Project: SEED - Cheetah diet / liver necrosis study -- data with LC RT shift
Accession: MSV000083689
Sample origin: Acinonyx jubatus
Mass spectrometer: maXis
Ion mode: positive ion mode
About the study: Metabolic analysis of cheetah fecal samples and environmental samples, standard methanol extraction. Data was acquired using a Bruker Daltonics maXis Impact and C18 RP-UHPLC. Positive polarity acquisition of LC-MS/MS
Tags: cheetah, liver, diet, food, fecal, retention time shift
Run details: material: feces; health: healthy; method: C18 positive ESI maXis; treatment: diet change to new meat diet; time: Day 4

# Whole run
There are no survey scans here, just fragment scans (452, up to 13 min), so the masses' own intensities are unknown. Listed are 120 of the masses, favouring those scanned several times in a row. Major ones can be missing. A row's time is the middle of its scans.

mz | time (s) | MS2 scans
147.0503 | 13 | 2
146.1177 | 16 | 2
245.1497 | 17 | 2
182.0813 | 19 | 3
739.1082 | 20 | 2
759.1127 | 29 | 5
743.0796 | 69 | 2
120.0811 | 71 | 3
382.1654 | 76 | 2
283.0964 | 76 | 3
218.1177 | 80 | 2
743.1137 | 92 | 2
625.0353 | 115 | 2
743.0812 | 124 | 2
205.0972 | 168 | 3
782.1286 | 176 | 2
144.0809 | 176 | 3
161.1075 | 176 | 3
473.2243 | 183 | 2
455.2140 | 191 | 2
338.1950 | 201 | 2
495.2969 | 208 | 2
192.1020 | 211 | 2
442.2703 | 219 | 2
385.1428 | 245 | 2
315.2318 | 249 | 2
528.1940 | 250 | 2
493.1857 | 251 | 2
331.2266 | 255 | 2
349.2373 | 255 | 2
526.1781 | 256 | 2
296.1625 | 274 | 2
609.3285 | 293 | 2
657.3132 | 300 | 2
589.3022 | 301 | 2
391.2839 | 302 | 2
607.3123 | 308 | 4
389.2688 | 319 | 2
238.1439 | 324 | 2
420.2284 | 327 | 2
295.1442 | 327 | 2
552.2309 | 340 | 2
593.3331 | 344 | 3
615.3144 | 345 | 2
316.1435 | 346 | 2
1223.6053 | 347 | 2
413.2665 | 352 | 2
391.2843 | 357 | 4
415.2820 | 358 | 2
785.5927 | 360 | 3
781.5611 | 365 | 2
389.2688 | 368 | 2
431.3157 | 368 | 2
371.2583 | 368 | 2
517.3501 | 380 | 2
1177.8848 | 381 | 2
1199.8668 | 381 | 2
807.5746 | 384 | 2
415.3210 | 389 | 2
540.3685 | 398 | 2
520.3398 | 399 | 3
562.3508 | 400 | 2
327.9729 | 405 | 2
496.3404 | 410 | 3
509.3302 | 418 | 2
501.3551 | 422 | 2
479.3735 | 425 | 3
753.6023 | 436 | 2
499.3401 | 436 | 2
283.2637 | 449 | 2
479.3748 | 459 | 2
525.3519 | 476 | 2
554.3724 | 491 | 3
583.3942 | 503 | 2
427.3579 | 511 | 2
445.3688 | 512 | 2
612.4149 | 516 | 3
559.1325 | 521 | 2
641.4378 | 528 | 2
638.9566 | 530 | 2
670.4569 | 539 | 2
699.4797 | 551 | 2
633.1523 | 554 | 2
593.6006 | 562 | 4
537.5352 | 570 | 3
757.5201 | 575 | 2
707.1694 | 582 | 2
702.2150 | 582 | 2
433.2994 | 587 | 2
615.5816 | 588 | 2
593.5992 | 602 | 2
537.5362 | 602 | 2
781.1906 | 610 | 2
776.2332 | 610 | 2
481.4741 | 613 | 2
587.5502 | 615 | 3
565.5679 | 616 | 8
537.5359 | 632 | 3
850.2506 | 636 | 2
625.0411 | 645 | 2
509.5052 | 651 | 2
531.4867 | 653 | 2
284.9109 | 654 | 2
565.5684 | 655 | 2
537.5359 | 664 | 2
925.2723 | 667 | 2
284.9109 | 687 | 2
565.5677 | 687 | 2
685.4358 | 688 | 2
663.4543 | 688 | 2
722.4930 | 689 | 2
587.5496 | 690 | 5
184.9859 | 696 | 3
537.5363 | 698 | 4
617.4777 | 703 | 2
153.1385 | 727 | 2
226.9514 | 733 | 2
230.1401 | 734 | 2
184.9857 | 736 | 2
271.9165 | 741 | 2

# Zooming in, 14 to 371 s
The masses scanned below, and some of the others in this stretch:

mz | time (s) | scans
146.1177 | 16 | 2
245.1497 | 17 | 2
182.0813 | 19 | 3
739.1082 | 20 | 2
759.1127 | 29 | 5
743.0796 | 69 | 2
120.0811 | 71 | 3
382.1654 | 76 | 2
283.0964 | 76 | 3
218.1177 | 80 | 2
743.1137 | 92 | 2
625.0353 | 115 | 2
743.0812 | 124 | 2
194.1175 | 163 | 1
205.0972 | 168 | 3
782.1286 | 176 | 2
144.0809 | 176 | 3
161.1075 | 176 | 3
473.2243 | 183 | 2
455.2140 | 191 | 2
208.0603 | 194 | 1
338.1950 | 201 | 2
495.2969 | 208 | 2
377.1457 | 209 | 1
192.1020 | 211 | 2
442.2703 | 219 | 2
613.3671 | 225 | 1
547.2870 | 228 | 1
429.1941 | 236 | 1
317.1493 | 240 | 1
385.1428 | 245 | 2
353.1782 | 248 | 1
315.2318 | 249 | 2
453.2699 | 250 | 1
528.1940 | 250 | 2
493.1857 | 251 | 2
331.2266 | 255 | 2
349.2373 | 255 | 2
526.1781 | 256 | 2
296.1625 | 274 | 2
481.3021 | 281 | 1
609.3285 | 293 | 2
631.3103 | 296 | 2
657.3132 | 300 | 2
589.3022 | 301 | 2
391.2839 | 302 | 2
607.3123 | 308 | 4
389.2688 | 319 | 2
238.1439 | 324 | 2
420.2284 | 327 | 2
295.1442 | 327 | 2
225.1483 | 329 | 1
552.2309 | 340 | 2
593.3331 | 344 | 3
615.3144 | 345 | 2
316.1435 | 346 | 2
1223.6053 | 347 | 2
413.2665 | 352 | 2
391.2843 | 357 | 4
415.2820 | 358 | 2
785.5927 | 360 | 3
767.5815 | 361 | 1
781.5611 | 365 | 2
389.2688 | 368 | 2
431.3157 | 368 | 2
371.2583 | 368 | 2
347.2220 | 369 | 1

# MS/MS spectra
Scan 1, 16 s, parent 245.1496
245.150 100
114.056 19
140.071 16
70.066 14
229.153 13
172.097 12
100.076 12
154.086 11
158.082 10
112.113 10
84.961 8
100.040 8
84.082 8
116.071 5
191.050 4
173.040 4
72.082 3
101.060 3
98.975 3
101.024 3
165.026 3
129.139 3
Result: Ion formula C11H21N2O4+; adduct and structure open.
Peak formulas, by exact mass: 84.082 = C5H10N+; 100.040 = C4H6NO2+; 100.076 = C5H10NO+; 101.024 = C4H5O3+; 101.060 = C5H9O2+; 112.113 = C7H14N+; 114.056 = C5H8NO2+; 116.071 = C5H10NO2+; 129.139 = C7H17N2+; 140.071 = C7H10NO2+; 154.086 = C8H12NO2+ (C3H9NO2 lost); 158.082 = C7H12NO3+ (C4H9NO lost); 172.097 = C8H14NO3+ (C3H7NO lost); 245.150 = C11H21N2O4+ (precursor)

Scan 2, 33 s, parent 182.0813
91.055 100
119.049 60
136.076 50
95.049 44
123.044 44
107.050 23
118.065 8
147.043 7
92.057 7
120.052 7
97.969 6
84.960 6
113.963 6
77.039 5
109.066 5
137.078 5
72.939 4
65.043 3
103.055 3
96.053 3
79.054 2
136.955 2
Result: Neutral formula C9H11NO3 ([M+H]+); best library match Tyrosine, SMILES NC(Cc1ccc(O)cc1)C(=O)O. Belongs to Organic acids and derivatives / Carboxylic acids and derivatives.
Peak formulas, by exact mass: 77.039 = C6H5+ phenyl; 91.055 = C7H7+ benzyl/tropylium; 95.049 = C6H7O+ from *c1ccc(O)cc1; 107.050 = C7H7O+ hydroxybenzyl; 109.066 = C7H9O+ from *Cc1ccc(O)cc1; 119.049 = C8H7O+ (CH5NO2 lost); 123.044 = C7H7O2+ (C2H5NO lost); 136.076 = C8H10NO+ tyrosine immonium

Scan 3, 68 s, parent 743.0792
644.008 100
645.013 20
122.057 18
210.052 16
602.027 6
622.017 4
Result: C25H18F3N8O16+ fits the precursor's mass; [M+H]+ of C25H17F3N8O16. Structure not assigned.
Peak formulas, by exact mass: 622.017 = C19H11F3N5O16+

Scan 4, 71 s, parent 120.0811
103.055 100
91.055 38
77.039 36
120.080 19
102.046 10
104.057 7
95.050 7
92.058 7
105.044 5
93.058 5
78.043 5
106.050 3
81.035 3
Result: Ion formula C8H10N+; adduct and structure open.
Peak formulas, by exact mass: 77.039 = C6H5+ (C2H5N lost); 91.055 = C7H7+ (CH3N lost); 102.046 = C8H6+•; 103.055 = C8H7+ (NH3 lost); 120.080 = C8H10N+ (precursor)

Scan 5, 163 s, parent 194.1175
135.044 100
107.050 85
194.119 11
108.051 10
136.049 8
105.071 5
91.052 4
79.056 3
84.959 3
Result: Ion formula C11H16NO2+; adduct and structure open.
Chance of each structure: (4-carboxyphenyl)methyl-trimethylazanium, C[N+](C)(C)Cc1ccc(C(=O)O)cc1 as [M]+ 0.14; 2-phenyl-2-(trimethylazaniumyl)acetate, C[N+](C)(C)C(C(=O)[O-])c1ccccc1 as [M+H]+ 0.03; C[N+](C)(C)CC(=O)c1ccc(O)cc1 as [M]+ (in silico) 0.03; other 0.80
Peak formulas, by exact mass: 107.050 = C7H7O+ (C4H9NO lost); 135.044 = C8H7O2+ (C3H9N lost); 194.119 = C11H16NO2+ (precursor)

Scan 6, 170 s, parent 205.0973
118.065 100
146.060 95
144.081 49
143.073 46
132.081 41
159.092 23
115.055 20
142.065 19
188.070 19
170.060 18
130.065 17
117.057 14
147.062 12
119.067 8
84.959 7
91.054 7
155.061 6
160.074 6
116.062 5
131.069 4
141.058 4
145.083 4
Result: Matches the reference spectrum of Tryptophan. Formula C11H12N2O2, ion [M+H]+, structure NC(Cc1c[nH]c2ccccc12)C(=O)O. Belongs to Organoheterocyclic compounds > Indoles and derivatives.
Peak formulas, by exact mass: 91.054 = C7H7+; 115.055 = C9H7+ (C2H6N2O2 lost); 117.057 = C8H7N+•; 118.065 = C8H8N+ from *c1c[nH]c2ccccc12; 130.065 = C9H8N+ indolylmethyl (quinolinium); 132.081 = C9H10N+ from *Cc1c[nH]c2ccccc12; 142.065 = C10H8N+ (CH5NO2 lost); 143.073 = C10H9N+•; 144.081 = C10H10N+ (CH3NO2 lost); 146.060 = C9H8NO+ (C2H5NO lost); 159.092 = C10H11N2+ tryptophan immonium; 170.060 = C11H8NO+ (H2O + NH3 lost); 188.070 = C11H10NO2+ (NH3 lost)

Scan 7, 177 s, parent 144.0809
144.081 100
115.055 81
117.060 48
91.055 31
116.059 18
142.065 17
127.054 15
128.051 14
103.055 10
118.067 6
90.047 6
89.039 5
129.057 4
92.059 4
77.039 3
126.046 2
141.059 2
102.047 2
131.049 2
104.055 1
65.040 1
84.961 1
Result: Ion formula C10H10N+; adduct and structure open. Likely class: Indoles and derivatives.
Peak formulas, by exact mass: 89.039 = C7H5+ (C3H5N lost); 91.055 = C7H7+ (C3H3N lost); 103.055 = C8H7+ (C2H3N lost); 115.055 = C9H7+ (CH3N lost); 127.054 = C10H7+ (NH3 lost); 144.081 = C10H10N+ (precursor)

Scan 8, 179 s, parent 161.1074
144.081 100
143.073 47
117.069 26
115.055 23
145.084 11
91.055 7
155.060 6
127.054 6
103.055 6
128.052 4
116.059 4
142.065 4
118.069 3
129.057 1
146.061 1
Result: Likely Tryptamine, NCCc1c[nH]c2ccccc12 (C10H12N2, [M+H]+). Likely class: Indoles and derivatives.
Chance of each structure for C10H12N2 [M+H]+: Tryptamine, NCCc1c[nH]c2ccccc12 0.83; other 0.17
Peak formulas, by exact mass: 91.055 = C7H7+ (C3H6N2 lost); 103.055 = C8H7+ (C2H6N2 lost); 115.055 = C9H7+ (CH6N2 lost); 143.073 = C10H9N+•; 144.081 = C10H10N+ (NH3 lost)

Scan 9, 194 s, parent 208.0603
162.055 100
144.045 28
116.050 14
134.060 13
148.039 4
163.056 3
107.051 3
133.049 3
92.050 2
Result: Ion C10H10NO4+, likely [M+H]+ of C10H9NO4; structure open. Likely class: Indoles and derivatives.
Chance of each structure for C10H9NO4 [M+H]+: 2-(7-hydroxy-2-oxo-1,3-dihydroindol-3-yl)acetic acid, O=C(O)CC1C(=O)Nc2c(O)cccc21 0.14; 2-(6-hydroxy-2-oxo-1,3-dihydroindol-3-yl)acetic acid, O=C(O)CC1C(=O)Nc2cc(O)ccc21 0.05; 2-(5-hydroxy-2-oxo-1,3-dihydroindol-3-yl)acetic acid, O=C(O)CC1C(=O)Nc2ccc(O)cc21 (in silico) 0.03; other 0.78
Peak formulas, by exact mass: 116.050 = C8H6N+ (C2H4O4 lost); 134.060 = C8H8NO+ (C2H2O3 lost); 144.045 = C9H6NO+ (CH2O2 + H2O lost); 148.039 = C8H6NO2+ (C2H4O2 lost); 162.055 = C9H8NO2+ (CH2O2 lost)

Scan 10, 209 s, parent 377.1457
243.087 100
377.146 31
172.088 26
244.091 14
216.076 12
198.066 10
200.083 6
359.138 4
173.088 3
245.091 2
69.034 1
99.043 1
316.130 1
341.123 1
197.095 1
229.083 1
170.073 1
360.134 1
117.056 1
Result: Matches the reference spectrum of Riboflavin. Formula C17H20N4O6, ion [M+H]+, structure Cc1cc2nc3c(=O)[nH]c(=O)nc-3n(CC(O)C(O)C(O)CO)c2cc1C. (Organoheterocyclic compounds > Pteridines and derivatives).
Peak formulas, by exact mass: 69.034 = C4H5O+; 172.088 = C10H10N3+; 198.066 = C11H8N3O+; 200.083 = C11H10N3O+; 316.130 = C16H18N3O4+ (CH3NO2 lost); 377.146 = C17H21N4O6+ (precursor)

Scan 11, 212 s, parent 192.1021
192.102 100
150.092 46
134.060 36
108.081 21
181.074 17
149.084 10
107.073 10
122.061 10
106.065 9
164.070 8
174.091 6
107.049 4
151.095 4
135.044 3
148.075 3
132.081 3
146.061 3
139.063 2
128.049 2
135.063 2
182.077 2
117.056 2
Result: Ion formula C11H14NO2+; adduct and structure open.
Peak formulas, by exact mass: 106.065 = C7H8N+ (C4H6O2 lost); 107.049 = C7H7O+ (C4H7NO lost); 107.073 = C7H9N+•; 108.081 = C7H10N+ (C4H4O2 lost); 122.061 = C7H8NO+ (C4H6O lost); 128.049 = C9H6N+; 132.081 = C9H10N+ (C2H4O2 lost); 134.060 = C8H8NO+ (C3H6O lost); 135.044 = C8H7O2+ (C3H7N lost); 146.061 = C9H8NO+ (C2H6O lost); 148.075 = C9H10NO+ (C2H4O lost); 149.084 = C9H11NO+•; 150.092 = C9H12NO+ (C2H2O lost); 164.070 = C9H10NO2+ (C2H4 lost); 174.091 = C11H12NO+ (H2O lost); 192.102 = C11H14NO2+ (precursor)

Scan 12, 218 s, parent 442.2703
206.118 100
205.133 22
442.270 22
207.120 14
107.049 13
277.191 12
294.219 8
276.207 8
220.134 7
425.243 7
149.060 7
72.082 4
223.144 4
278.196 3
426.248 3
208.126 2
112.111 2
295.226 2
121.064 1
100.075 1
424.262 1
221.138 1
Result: Ion C25H36N3O4+, likely [M+H]+ of C25H35N3O4; structure open. Likely class: Phenols.
Chance of each structure for C25H35N3O4 [M+H]+: NCCCCN(CCCNC(=O)CCc1ccc(O)cc1)C(=O)CCc1ccc(O)cc1 (in silico) 0.11; O=C(CCc1ccc(O)cc1)NCCCCNCCCNC(=O)CCc1ccc(O)cc1 (in silico) 0.05; other 0.84
Peak formulas, by exact mass: 72.082 = C4H10N+; 107.049 = C7H7O+; 149.060 = C9H9O2+; 205.133 = C12H17N2O+; 206.118 = C12H16NO2+; 220.134 = C13H18NO2+; 276.207 = C16H26N3O+; 277.191 = C16H25N2O2+; 294.219 = C16H28N3O2+; 425.243 = C25H33N2O4+ (NH3 lost); 442.270 = C25H36N3O4+ (precursor)

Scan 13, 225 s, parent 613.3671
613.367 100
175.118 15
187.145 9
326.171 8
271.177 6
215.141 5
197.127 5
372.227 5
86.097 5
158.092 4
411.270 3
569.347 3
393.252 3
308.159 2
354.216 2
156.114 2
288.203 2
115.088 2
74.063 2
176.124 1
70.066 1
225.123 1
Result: Ion C27H49N8O8+, likely [M+H]+ of C27H48N8O8; structure open. Likely class: Polypeptides.
Peak formulas, by exact mass: 70.066 = C4H8N+; 86.097 = C5H12N+; 156.114 = C7H14N3O+; 158.092 = C6H12N3O2+; 175.118 = C6H15N4O2+; 187.145 = C9H19N2O2+; 197.127 = C8H15N5O+•; 215.141 = C13H17N3+•; 225.123 = C11H17N2O3+; 271.177 = C12H23N4O3+; 288.203 = C12H26N5O3+; 326.171 = C15H24N3O5+; 354.216 = C18H30N2O5+•; 393.252 = C22H35NO5+•; 411.270 = C18H39N2O8+; 613.367 = C27H49N8O8+ (precursor)

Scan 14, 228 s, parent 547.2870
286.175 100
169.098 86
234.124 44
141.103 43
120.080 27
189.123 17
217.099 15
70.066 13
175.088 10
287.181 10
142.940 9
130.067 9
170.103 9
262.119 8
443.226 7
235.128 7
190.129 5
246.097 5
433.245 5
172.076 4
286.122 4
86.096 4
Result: Ion C26H39N6O7+, likely [M+H]+ of C26H38N6O7; structure open. Likely class: Polypeptides.
Chance of each structure for C26H38N6O7 [M+H]+: CC(NC(=O)C1CCCN1C(=O)C(Cc1ccccc1)NC(=O)C(N)CC(N)=O)C(=O)NC(C(=O)O)C(C)C (in silico) 0.23; other 0.77
Peak formulas, by exact mass: 70.066 = C4H8N+; 86.096 = C5H12N+; 120.080 = C8H10N+; 141.103 = C7H13N2O+; 169.098 = C8H13N2O2+; 172.076 = C11H10NO+; 189.123 = C8H17N2O3+; 234.124 = C12H16N3O2+; 246.097 = C10H16NO6+; 262.119 = C13H16N3O3+; 286.175 = C11H22N6O3+•; 433.245 = C22H33N4O5+; 443.226 = C18H31N6O7+

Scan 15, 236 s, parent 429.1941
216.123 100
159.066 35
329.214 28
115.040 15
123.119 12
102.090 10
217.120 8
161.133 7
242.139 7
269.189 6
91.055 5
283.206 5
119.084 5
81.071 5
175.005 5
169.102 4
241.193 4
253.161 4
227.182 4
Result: Small ions: 161.133 C12H17+, 159.066 C7H11O4+, 115.040 C5H7O3+.

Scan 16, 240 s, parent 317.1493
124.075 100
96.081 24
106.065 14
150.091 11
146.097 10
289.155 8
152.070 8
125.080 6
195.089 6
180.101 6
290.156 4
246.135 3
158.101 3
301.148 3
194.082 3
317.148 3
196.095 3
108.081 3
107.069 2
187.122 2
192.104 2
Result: Ion C17H21N2O4+, likely [M+H]+ of C17H20N2O4; structure open. Likely class: Carboxylic acids and derivatives.
Peak formulas, by exact mass: 96.081 = C6H10N+; 106.065 = C7H8N+; 124.075 = C7H10NO+; 146.097 = C10H12N+; 150.091 = C9H12NO+; 152.070 = C8H10NO2+; 289.155 = C16H21N2O3+ (CO lost); 317.148 = C17H21N2O4+ (precursor)

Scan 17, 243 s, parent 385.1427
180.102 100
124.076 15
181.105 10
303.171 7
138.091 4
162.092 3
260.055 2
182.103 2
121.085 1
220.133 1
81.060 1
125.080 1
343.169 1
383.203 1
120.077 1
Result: Small ions: 124.076 C7H10NO+. Formula candidates: C17H25N2O6S+, score 0.46.

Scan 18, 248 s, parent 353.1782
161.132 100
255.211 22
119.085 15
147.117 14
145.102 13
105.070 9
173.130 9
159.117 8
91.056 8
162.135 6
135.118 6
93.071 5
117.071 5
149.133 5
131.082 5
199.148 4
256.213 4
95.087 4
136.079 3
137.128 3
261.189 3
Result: Small ions: 159.117 C12H15+, 147.117 C11H15+, 145.102 C11H13+, 117.071 C9H9+, 105.070 C8H9+.

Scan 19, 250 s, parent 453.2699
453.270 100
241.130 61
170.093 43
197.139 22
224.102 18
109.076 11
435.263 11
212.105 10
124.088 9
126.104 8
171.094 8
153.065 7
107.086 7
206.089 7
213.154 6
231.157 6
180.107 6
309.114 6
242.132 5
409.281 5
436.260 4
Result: Ion C22H37N4O6+, likely [M+H]+ of C22H36N4O6; structure open. Likely class: Peptidomimetics.
Chance of each structure for C22H36N4O6 [M+H]+: Cn1cncc1CC(NC(=O)CCNC(=O)CCCCCCCCCCC(=O)O)C(=O)O (in silico) 0.22; other 0.78
Peak formulas, by exact mass: 107.086 = C8H11+; 109.076 = C6H9N2+; 124.088 = C6H10N3+; 126.104 = C6H12N3+; 170.093 = C7H12N3O2+; 197.139 = C9H17N4O+; 212.105 = C11H16O4+•; 224.102 = C10H14N3O3+; 241.130 = C10H17N4O3+; 409.281 = C21H37N4O4+ (CO2 lost); 453.270 = C22H37N4O6+ (precursor)

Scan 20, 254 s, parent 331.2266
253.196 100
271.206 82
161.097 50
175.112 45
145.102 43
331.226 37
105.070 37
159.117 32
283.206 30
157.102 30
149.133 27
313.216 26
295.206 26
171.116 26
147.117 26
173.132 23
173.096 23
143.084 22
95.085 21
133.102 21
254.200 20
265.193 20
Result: Ion formula C21H31O3+; adduct and structure open.
Peak formulas, by exact mass: 95.085 = C7H11+; 105.070 = C8H9+; 133.102 = C10H13+; 145.102 = C11H13+; 147.117 = C11H15+; 149.133 = C11H17+; 157.102 = C12H13+; 159.117 = C12H15+; 161.097 = C11H13O+; 171.116 = C13H15+; 173.096 = C12H13O+; 173.132 = C13H17+; 175.112 = C12H15O+; 253.196 = C19H25+ (C2H6O3 lost); 271.206 = C19H27O+ (C2H4O2 lost); 283.206 = C20H27O+ (CH4O2 lost); 295.206 = C21H27O+ (2 H2O lost); 313.216 = C21H29O2+ (H2O lost); 331.226 = C21H31O3+ (precursor)

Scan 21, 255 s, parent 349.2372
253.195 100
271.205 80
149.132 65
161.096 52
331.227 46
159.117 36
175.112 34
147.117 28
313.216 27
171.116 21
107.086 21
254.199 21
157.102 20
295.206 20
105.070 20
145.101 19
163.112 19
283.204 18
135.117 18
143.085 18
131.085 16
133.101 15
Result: Ion formula C21H33O4+; adduct and structure open. Likely class: Steroids and steroid derivatives.
Peak formulas, by exact mass: 105.070 = C8H9+; 107.086 = C8H11+; 131.085 = C10H11+; 133.101 = C10H13+; 135.117 = C10H15+; 143.085 = C11H11+; 145.101 = C11H13+; 147.117 = C11H15+; 149.132 = C11H17+; 157.102 = C12H13+; 159.117 = C12H15+; 161.096 = C11H13O+; 163.112 = C11H15O+; 171.116 = C13H15+; 175.112 = C12H15O+; 253.195 = C19H25+; 271.205 = C19H27O+ (C2H6O3 lost); 295.206 = C21H27O+ (3 H2O lost); 313.216 = C21H29O2+ (2 H2O lost); 331.227 = C21H31O3+ (H2O lost)

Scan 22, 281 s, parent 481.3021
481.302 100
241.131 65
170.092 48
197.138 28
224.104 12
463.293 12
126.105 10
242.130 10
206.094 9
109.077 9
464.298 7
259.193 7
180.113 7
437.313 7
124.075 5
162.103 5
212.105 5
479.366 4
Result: Ion C24H41N4O6+, likely [M+H]+ of C24H40N4O6; structure open. Likely class: Peptidomimetics.
Chance of each structure for C24H40N4O6 [M+H]+: Cn1cncc1CC(NC(=O)CCNC(=O)CCCCCCCCCCCCC(=O)O)C(=O)O (in silico) 0.25; other 0.75
Peak formulas, by exact mass: 124.075 = C7H10NO+; 162.103 = C9H12N3+; 170.092 = C7H12N3O2+; 180.113 = C9H14N3O+; 206.094 = C12H14O3+•; 224.104 = C10H14N3O3+; 241.131 = C12H19NO4+•; 242.130 = C16H18O2+•; 259.193 = C15H23N4+; 437.313 = C23H41N4O4+ (CO2 lost); 463.293 = C24H39N4O5+ (H2O lost); 481.302 = C24H41N4O6+ (precursor)

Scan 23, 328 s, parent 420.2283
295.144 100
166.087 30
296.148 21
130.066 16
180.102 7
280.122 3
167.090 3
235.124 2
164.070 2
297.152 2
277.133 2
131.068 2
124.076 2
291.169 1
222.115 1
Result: Best ion formula, uncertain: C25H30N3O3+.
Peak formulas, by exact mass: 130.066 = C9H8N+; 166.087 = C9H12NO2+; 180.102 = C10H14NO2+; 295.144 = C18H19N2O2+

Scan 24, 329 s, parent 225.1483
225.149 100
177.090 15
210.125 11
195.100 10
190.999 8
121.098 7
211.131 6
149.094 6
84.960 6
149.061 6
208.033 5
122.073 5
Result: Ion formula C13H21O3+; adduct and structure open. A better scan would help confirm this.

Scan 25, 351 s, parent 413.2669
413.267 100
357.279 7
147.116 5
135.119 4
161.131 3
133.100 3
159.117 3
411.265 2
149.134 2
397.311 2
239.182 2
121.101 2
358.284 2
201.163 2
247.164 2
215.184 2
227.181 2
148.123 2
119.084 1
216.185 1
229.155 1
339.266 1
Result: Ion formula C24H38NaO4+; adduct and structure open. Likely class: Steroids and steroid derivatives.
Chance of each structure for C24H38O4 [M+Na]+: Apocholic acid, CC(CCC(=O)O)C1CCC2=C3CCC4CC(O)CCC4(C)C3CC(O)C21C 0.27; 3beta,7beta-Dihydroxychol-5-en-24-oic Acid, CC(CCC(=O)O)C1CCC2C3C(O)C=C4CC(O)CCC4(C)C3CCC12C 0.04; other 0.69
Peak formulas, by exact mass: 121.101 = C9H13+; 133.100 = C10H13+; 159.117 = C12H15+; 227.181 = C17H23+; 339.266 = C22H36NaO+ (C2H2O3 lost)

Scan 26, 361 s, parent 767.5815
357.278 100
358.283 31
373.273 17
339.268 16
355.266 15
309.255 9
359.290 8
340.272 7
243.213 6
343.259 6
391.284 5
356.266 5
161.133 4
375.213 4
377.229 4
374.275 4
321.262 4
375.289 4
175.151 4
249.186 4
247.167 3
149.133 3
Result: Ion formula C48H79O7+; adduct and structure open. This ion alone may not settle the call.
Peak formulas, by exact mass: 161.133 = C12H17+; 339.268 = C24H35O+; 357.278 = C24H37O2+; 391.284 = C24H39O4+

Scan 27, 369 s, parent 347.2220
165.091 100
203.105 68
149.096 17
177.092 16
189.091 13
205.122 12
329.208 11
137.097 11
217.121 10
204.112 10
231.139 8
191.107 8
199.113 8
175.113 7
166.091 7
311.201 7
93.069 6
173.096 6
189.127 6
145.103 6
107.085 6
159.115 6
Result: Ion C21H31O4+, likely [M+H]+ of C21H30O4; structure open.
Chance of each structure for C21H30O4 [M+H]+: Cc1c(C)c2c(c(C)c1O)C=CC(C)(CCCC(C)CCC(=O)O)O2 (in silico) 0.13; other 0.87
Peak formulas, by exact mass: 107.085 = C8H11+; 137.097 = C9H13O+; 149.096 = C10H13O+; 165.091 = C10H13O2+; 173.096 = C12H13O+; 189.091 = C12H13O2+; 189.127 = C13H17O+; 191.107 = C12H15O2+; 199.113 = C14H15O+; 205.122 = C13H17O2+; 231.139 = C15H19O2+; 311.201 = C21H27O2+ (2 H2O lost)

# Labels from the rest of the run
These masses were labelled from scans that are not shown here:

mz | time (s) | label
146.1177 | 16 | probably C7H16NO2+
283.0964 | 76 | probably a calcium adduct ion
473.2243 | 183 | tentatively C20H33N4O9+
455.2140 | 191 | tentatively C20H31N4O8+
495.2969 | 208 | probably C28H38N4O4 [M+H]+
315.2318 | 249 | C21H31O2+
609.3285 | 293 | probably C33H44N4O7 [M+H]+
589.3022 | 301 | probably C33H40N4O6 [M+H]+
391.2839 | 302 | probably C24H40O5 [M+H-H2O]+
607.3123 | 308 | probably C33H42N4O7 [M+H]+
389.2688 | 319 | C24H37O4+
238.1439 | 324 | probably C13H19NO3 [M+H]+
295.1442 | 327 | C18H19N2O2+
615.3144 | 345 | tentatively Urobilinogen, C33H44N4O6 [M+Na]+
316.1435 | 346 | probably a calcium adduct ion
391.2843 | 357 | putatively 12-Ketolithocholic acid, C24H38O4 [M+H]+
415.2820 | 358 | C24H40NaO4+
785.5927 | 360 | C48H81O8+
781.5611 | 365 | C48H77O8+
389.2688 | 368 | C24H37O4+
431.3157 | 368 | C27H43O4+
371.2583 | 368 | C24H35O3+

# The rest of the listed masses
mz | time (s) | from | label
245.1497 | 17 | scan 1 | C11H21N2O4+
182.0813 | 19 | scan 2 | putatively Tyrosine, C9H11NO3 [M+H]+
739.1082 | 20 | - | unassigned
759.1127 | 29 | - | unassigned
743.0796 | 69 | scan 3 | probably C25H17F3N8O16 [M+H]+
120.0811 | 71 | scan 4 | C8H10N+
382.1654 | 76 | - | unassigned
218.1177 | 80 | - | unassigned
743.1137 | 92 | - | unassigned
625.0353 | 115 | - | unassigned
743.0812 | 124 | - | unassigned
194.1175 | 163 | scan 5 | C11H16NO2+
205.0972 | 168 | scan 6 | putatively Tryptophan, C11H12N2O2 [M+H]+
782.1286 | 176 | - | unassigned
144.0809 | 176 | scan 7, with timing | probably [M+H-NH3]+ of the molecule that gives 161.1075 (likely Tryptamine)
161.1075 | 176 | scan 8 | likely Tryptamine, C10H12N2 [M+H]+
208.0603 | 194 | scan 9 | probably C10H9NO4 [M+H]+
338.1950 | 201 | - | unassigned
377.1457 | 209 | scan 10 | putatively Riboflavin, C17H20N4O6 [M+H]+
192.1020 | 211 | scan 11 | C11H14NO2+
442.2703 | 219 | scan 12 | probably C25H35N3O4 [M+H]+
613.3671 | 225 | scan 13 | probably C27H48N8O8 [M+H]+
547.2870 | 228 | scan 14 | probably C26H38N6O7 [M+H]+
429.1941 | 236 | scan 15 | unassigned
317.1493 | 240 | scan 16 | probably C17H20N2O4 [M+H]+
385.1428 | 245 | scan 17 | unassigned
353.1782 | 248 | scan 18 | unassigned
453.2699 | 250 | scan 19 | probably C22H36N4O6 [M+H]+
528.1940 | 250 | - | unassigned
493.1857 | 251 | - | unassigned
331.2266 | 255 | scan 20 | C21H31O3+
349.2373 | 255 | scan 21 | C21H33O4+
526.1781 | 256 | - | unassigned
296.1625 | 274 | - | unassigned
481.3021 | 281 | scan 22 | probably C24H40N4O6 [M+H]+
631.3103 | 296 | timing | probably [M+Na]+ of the molecule that gives 609.3285 (C33H44N4O7)
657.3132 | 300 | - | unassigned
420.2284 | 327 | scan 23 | tentatively C25H30N3O3+
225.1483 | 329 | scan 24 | probably C13H21O3+
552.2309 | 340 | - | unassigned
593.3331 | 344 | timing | probably [M+H]+ of the molecule that gives 615.3144 (tentatively Urobilinogen)
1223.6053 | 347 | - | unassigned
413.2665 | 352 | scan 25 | C24H38NaO4+
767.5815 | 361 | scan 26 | probably C48H79O7+
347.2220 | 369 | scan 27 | probably C21H30O4 [M+H]+

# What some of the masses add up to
- At 176 s, 2 masses probably come from one molecule, likely Tryptamine (C10H12N2): 161.1075 [M+H]+ and 144.0809 [M+H-NH3]+.
- At 293 s, 2 masses probably come from one molecule, C33H44N4O7: 609.3285 [M+H]+ and 631.3103 [M+Na]+.
- At 345 s, 2 masses probably come from one molecule, tentatively Urobilinogen (C33H44N4O6): 615.3144 [M+Na]+ and 593.3331 [M+H]+.